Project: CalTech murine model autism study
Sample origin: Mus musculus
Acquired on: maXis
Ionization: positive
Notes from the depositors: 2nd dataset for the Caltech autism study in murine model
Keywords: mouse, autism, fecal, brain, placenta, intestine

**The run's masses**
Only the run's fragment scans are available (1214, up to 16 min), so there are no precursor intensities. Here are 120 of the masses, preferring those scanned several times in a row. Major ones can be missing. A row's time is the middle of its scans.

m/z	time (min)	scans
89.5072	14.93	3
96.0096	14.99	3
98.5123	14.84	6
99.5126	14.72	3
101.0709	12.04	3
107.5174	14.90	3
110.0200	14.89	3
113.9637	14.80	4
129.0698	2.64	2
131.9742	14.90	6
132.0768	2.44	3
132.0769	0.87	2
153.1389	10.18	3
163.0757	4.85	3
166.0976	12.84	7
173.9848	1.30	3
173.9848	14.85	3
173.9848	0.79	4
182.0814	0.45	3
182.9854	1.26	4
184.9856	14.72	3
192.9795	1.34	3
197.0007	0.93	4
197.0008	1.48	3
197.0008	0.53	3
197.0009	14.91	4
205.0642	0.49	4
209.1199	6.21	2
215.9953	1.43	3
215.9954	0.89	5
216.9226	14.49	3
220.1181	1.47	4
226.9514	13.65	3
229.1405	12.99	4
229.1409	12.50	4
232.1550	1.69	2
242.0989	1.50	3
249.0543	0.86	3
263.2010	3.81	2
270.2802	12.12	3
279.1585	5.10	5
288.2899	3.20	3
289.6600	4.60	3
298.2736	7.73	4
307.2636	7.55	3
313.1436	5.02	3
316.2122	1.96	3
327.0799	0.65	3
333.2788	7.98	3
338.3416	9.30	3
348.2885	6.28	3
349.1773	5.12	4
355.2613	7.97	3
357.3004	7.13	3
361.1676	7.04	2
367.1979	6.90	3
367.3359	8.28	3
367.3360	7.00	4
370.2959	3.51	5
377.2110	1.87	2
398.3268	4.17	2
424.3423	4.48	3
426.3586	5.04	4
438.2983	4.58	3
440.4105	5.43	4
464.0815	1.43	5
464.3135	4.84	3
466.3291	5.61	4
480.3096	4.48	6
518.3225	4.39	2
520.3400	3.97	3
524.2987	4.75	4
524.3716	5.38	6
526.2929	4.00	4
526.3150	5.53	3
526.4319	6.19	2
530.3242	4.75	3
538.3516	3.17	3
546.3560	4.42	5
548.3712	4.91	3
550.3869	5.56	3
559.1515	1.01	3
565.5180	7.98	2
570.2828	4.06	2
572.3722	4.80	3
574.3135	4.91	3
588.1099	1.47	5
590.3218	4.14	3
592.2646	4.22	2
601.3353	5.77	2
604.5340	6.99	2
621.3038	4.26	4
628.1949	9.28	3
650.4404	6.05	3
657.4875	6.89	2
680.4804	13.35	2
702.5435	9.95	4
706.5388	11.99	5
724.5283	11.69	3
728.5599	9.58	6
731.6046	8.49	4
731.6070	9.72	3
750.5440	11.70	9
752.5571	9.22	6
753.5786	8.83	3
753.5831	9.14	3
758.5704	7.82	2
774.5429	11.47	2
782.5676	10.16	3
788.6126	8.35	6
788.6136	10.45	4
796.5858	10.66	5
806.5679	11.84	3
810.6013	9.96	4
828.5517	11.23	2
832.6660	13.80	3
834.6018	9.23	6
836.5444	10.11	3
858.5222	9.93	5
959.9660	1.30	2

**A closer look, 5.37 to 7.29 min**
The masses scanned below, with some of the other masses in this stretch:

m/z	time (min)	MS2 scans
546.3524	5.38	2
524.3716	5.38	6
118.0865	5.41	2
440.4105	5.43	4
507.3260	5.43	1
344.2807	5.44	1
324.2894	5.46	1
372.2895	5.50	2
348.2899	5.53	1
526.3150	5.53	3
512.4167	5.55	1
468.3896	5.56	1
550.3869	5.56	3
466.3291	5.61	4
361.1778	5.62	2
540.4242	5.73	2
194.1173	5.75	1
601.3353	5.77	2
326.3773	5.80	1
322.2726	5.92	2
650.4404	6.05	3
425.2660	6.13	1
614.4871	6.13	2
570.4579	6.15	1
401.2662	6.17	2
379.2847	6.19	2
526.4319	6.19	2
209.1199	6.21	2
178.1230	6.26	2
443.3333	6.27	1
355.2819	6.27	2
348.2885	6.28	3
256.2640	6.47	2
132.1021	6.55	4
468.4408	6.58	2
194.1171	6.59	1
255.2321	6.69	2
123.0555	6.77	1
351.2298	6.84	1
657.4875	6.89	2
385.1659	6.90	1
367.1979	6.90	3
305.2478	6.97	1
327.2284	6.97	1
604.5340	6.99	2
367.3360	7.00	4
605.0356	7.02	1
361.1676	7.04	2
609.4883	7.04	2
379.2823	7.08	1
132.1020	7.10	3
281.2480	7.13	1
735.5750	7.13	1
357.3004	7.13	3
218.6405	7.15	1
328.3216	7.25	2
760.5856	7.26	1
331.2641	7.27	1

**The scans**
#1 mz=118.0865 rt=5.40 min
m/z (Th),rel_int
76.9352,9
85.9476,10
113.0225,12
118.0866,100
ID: Composition C5H12NO2+; not identified further.

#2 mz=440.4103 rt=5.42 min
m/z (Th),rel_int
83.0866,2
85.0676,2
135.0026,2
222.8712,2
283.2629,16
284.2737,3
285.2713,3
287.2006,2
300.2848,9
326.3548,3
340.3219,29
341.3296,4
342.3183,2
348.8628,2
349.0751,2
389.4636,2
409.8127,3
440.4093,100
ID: Best ion formula, uncertain: C27H54NO3+.
Peaks: 83.0866: C6H11+ | 283.2629: C18H35O2+ | 340.3219: C21H42NO2+ | 440.4093: C27H54NO3+ precursor

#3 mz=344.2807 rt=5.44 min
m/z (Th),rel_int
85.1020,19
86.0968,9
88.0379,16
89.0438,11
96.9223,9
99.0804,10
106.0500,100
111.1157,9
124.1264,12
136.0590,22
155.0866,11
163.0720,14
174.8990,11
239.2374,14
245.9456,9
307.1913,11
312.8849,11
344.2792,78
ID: Composition C19H38NO4+; not identified further. Likely class: Carboxylic acids and derivatives.
Peaks: 85.1020: C6H13+ | 86.0968: C5H12N+ | 99.0804: C6H11O+ | 106.0500: C3H8NO3+ | 155.0866: C12H11+ | 239.2374: C16H31O+ | 344.2792: C19H38NO4+ precursor

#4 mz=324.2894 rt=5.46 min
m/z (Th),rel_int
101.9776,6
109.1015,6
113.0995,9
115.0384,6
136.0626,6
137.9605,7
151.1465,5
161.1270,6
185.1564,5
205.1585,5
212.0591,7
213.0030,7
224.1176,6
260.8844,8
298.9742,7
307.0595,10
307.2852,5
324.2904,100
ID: Best ion formula, uncertain: C20H38NO2+.

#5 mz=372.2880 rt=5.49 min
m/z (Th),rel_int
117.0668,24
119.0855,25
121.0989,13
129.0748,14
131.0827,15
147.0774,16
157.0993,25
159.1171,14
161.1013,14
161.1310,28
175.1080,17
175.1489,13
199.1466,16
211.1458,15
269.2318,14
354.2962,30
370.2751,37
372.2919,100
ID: Fragments with one fitting formula: 159.1171 C12H15+, 119.0855 C9H11+.

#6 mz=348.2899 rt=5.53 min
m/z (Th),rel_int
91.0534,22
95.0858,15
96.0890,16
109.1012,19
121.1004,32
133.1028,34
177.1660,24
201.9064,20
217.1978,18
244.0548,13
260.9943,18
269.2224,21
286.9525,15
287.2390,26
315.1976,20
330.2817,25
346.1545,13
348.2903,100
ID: Composition C22H38NO2+; not identified further.

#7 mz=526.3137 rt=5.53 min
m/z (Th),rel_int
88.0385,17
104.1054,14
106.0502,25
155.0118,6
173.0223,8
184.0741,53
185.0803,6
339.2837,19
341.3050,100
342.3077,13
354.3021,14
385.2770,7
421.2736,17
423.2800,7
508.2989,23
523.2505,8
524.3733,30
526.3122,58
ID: Tentatively the lipid LPS 18:0 (C24H48NO9P, [M+H]+). A better scan would help confirm this.
Peaks: 88.0385: C3H6NO2+ | 106.0502: C3H8NO3+ | 184.0741: C5H15NO4P+ | 341.3050: C21H41O3+ | 354.3021: C21H40NO3+ | 421.2736: C21H42O6P+ | 526.3122: C24H49NO9P+ precursor

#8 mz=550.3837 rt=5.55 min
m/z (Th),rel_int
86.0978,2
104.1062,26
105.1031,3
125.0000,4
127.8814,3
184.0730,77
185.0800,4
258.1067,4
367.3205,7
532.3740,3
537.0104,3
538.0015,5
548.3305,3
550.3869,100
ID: Tentatively the lipid LPC 20:1 (C28H56NO7P, [M+H]+). A better scan would help confirm this.
Peaks: 104.1062: C5H14NO+ | 125.0000: C2H6O4P+ | 184.0730: C5H15NO4P+ | 367.3205: C23H43O3+ | 550.3869: C28H57NO7P+ precursor

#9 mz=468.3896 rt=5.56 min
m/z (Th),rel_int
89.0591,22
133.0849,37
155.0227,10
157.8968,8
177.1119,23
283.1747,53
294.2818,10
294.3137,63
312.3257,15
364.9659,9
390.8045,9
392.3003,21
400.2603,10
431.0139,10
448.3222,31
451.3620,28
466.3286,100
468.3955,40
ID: Ion C24H54NO7+, likely [M+NH4]+ of C24H50O7; structure open.

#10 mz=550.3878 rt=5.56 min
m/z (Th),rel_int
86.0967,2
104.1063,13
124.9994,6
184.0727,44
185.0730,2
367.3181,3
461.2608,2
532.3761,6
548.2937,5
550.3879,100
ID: LPC 20:1, C28H56NO7P, [M+H]+; lysophosphatidylcholine by its class-specific fragments.
Peaks: 104.1063: C5H14NO+ | 124.9994: C2H6O4P+ | 184.0727: C5H15NO4P+ | 532.3761: C28H55NO6P+ loss of H2O | 550.3879: C28H57NO7P+ precursor

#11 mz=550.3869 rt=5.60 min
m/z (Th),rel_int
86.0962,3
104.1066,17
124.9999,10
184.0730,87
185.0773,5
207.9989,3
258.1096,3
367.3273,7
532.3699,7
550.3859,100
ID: lysophosphatidylcholine; LPC 20:1; C28H56NO7P; [M+H]+.
Peaks: 104.1066: C5H14NO+ | 124.9999: C2H6O4P+ | 184.0730: C5H15NO4P+ | 550.3859: C28H57NO7P+ precursor

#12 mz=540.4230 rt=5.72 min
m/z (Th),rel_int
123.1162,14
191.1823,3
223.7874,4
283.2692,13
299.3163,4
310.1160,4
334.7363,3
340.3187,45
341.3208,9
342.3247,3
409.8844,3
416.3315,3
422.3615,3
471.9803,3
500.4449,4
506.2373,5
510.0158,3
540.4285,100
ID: Best ion formula, uncertain: C31H58NO6+. A better scan would help confirm this.

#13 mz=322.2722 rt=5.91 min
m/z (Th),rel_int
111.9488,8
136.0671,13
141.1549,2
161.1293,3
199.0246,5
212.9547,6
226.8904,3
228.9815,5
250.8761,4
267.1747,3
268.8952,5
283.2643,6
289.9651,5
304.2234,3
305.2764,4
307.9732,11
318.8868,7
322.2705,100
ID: Composition C18H37NNaO2+; not identified further. This ion alone may not settle the call.

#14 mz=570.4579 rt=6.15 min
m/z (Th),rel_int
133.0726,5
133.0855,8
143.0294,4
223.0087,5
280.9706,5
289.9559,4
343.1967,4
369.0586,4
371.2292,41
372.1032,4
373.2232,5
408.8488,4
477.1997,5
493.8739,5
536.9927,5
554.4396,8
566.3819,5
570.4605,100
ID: Best ion formula, uncertain: C29H64NO9+.

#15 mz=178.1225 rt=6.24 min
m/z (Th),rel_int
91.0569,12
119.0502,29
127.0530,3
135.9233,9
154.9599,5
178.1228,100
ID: Composition C11H16NO+; not identified further.
Peaks: 119.0502: C8H7O+ loss of C3H9N | 178.1228: C11H16NO+ precursor

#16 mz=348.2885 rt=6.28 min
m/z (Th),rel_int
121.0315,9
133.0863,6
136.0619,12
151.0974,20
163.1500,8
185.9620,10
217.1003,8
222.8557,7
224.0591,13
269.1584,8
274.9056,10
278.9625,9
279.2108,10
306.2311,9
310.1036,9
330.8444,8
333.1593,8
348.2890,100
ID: Best ion formula, uncertain: C20H39NNaO2+. This ion alone may not settle the call.

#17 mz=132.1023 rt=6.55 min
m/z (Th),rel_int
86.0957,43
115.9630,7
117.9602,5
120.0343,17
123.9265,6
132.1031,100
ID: Ion C6H14NO2+, likely [M+H]+ of C6H13NO2; structure open. Likely class: Carboxylic acids and derivatives.
Peaks: 86.0957: C5H12N+ loss of CH2O2 | 132.1031: C6H14NO2+ precursor
Candidates for C6H13NO2 [M+H]+, with the chance of each: Isoleucine, CCC(C)C(N)C(=O)O, p=0.27 | Leucine, CC(C)CC(N)C(=O)O, p=0.05 | not listed, p=0.68

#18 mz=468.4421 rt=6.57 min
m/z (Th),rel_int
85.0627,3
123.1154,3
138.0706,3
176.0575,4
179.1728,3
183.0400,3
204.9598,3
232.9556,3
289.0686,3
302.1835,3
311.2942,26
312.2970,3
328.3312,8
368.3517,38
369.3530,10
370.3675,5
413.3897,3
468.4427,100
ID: Composition C29H58NO3+; not identified further.
Peaks: 311.2942: C20H39O2+ | 368.3517: C23H46NO2+ | 370.3675: C23H48NO2+ loss of C6H10O | 468.4427: C29H58NO3+ precursor
Candidates for C29H57NO3 [M+H]+, with the chance of each: CCCCCCCCCCCCCCCCCC(=O)OCCN1C(C)(C)CC(O)CC1(C)C, p=0.14 | CCCCCCCCCCCCCCCCCCOC(=O)CN1C(C)(C)CC(O)CC1(C)C, p=0.03 | not listed, p=0.83

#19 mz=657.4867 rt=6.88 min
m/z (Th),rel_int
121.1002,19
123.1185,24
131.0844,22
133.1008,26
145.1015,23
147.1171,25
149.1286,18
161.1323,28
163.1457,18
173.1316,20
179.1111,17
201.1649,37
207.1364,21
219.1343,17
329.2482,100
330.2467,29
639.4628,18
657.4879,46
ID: Best ion formula, uncertain: C44H65O4+.

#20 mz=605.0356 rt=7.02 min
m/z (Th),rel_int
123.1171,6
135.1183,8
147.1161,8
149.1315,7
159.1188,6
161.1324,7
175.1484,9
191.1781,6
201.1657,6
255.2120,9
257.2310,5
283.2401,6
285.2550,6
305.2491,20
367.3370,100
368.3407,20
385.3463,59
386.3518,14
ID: Fragments with one fitting formula: 161.1324 C12H17+, 123.1171 C9H15+.

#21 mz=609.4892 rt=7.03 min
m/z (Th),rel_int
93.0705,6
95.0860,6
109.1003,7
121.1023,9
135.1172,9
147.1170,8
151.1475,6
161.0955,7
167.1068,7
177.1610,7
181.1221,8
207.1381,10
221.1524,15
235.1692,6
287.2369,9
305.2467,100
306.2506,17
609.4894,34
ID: Composition C40H65O4+; not identified further. Likely class: Fatty Acyls.
Peaks: 93.0705: C7H9+ | 95.0860: C7H11+ | 121.1023: C9H13+ | 135.1172: C10H15+ | 147.1170: C11H15+ | 151.1475: C11H19+ | 161.0955: C11H13O+ | 167.1068: C10H15O2+ | 181.1221: C11H17O2+ | 207.1381: C13H19O2+ | 235.1692: C15H23O2+ | 287.2369: C20H31O+ | 305.2467: C20H33O2+ | 609.4894: C40H65O4+ precursor

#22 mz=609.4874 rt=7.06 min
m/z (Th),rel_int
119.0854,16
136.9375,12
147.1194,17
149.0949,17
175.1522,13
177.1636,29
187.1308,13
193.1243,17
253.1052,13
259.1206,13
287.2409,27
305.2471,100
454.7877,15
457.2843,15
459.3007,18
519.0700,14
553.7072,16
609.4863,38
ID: Best ion formula, uncertain: C40H65O4+. Some main peaks are unassigned, so the spectrum may be mixed.

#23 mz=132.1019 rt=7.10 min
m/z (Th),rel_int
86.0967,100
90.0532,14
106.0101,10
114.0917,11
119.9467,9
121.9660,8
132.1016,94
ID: Ion C6H14NO2+, likely [M+H]+ of C6H13NO2; structure open.
Peaks: 86.0967: C5H12N+ loss of CH2O2 | 114.0917: C6H12NO+ loss of H2O | 132.1016: C6H14NO2+ precursor
Candidates for C6H13NO2 [M+H]+, with the chance of each: Isoleucine, CCC(C)C(N)C(=O)O, p=0.15 | Leucine, CC(C)CC(N)C(=O)O, p=0.03 | not listed, p=0.82

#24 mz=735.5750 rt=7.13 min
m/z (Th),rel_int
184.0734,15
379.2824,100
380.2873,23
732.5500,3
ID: Composition C42H80NaO8+; not identified further.
Peaks: 379.2824: C21H40NaO4+

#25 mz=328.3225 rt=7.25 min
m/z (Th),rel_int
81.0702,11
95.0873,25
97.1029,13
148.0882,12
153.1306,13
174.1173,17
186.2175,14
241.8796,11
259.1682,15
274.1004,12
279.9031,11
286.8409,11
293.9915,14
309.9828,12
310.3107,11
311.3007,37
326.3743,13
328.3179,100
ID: Fragments with one fitting formula: 81.0702 C6H9+.

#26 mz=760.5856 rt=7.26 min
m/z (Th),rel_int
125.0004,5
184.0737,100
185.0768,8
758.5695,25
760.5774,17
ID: PC 34:1, C42H82NO8P, [M+H]+; phosphatidylcholine by its class-specific fragments.
Peaks: 125.0004: C2H6O4P+ | 184.0737: C5H15NO4P+

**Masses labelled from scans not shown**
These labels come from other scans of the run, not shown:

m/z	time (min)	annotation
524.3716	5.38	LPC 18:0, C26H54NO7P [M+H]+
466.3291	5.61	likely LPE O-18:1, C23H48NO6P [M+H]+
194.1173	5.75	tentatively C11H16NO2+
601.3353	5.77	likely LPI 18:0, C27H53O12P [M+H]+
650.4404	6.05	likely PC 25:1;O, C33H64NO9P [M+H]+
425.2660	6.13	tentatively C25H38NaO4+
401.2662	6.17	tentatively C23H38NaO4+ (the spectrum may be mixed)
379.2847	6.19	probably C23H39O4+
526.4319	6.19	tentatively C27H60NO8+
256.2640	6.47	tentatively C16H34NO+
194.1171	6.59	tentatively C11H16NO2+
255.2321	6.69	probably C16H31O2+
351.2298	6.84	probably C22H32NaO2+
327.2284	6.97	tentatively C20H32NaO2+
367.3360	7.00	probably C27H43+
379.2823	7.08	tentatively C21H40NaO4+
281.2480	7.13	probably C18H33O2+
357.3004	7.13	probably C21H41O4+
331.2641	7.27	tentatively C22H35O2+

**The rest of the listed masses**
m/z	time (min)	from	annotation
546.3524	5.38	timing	probably [M+Na]+ of the molecule that gives 524.3716 (LPC 18:0)
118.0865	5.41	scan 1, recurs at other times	probably C5H12NO2+ (perhaps background, or a peak's tail)
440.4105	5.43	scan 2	tentatively C27H54NO3+
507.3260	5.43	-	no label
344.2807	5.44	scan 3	C19H38NO4+
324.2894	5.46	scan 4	tentatively C20H38NO2+
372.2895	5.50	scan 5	no label
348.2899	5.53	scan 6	probably C22H38NO2+
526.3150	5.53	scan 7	tentatively LPS 18:0, C24H48NO9P [M+H]+
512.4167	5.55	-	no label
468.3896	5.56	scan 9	probably C24H50O7 [M+NH4]+
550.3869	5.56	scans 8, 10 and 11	LPC 20:1, C28H56NO7P [M+H]+
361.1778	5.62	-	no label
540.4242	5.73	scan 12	tentatively C31H58NO6+
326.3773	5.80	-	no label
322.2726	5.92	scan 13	probably C18H37NNaO2+
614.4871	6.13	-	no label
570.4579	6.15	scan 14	tentatively C29H64NO9+
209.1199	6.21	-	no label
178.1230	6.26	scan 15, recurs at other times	C11H16NO+ (perhaps background, or a peak's tail)
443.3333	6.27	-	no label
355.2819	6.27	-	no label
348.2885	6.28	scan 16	tentatively C20H39NNaO2+
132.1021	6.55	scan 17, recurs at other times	probably C6H13NO2 [M+H]+ (perhaps background, or a peak's tail)
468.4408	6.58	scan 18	C29H58NO3+
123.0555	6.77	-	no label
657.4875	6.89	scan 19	tentatively C44H65O4+
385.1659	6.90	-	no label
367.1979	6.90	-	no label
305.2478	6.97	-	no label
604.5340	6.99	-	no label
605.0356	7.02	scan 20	no label
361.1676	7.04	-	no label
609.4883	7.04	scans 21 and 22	C40H65O4+
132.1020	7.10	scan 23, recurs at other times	probably C6H13NO2 [M+H]+ (perhaps background, or a peak's tail)
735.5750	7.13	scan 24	C42H80NaO8+
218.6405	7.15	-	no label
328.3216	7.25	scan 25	no label
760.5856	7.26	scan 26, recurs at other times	PC 34:1, C42H82NO8P [M+H]+ (perhaps background, or a peak's tail)

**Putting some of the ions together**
- At 5.38 min, 2 masses probably come from one molecule, LPC 18:0 (C26H54NO7P): 524.3716 [M+H]+ and 546.3524 [M+Na]+.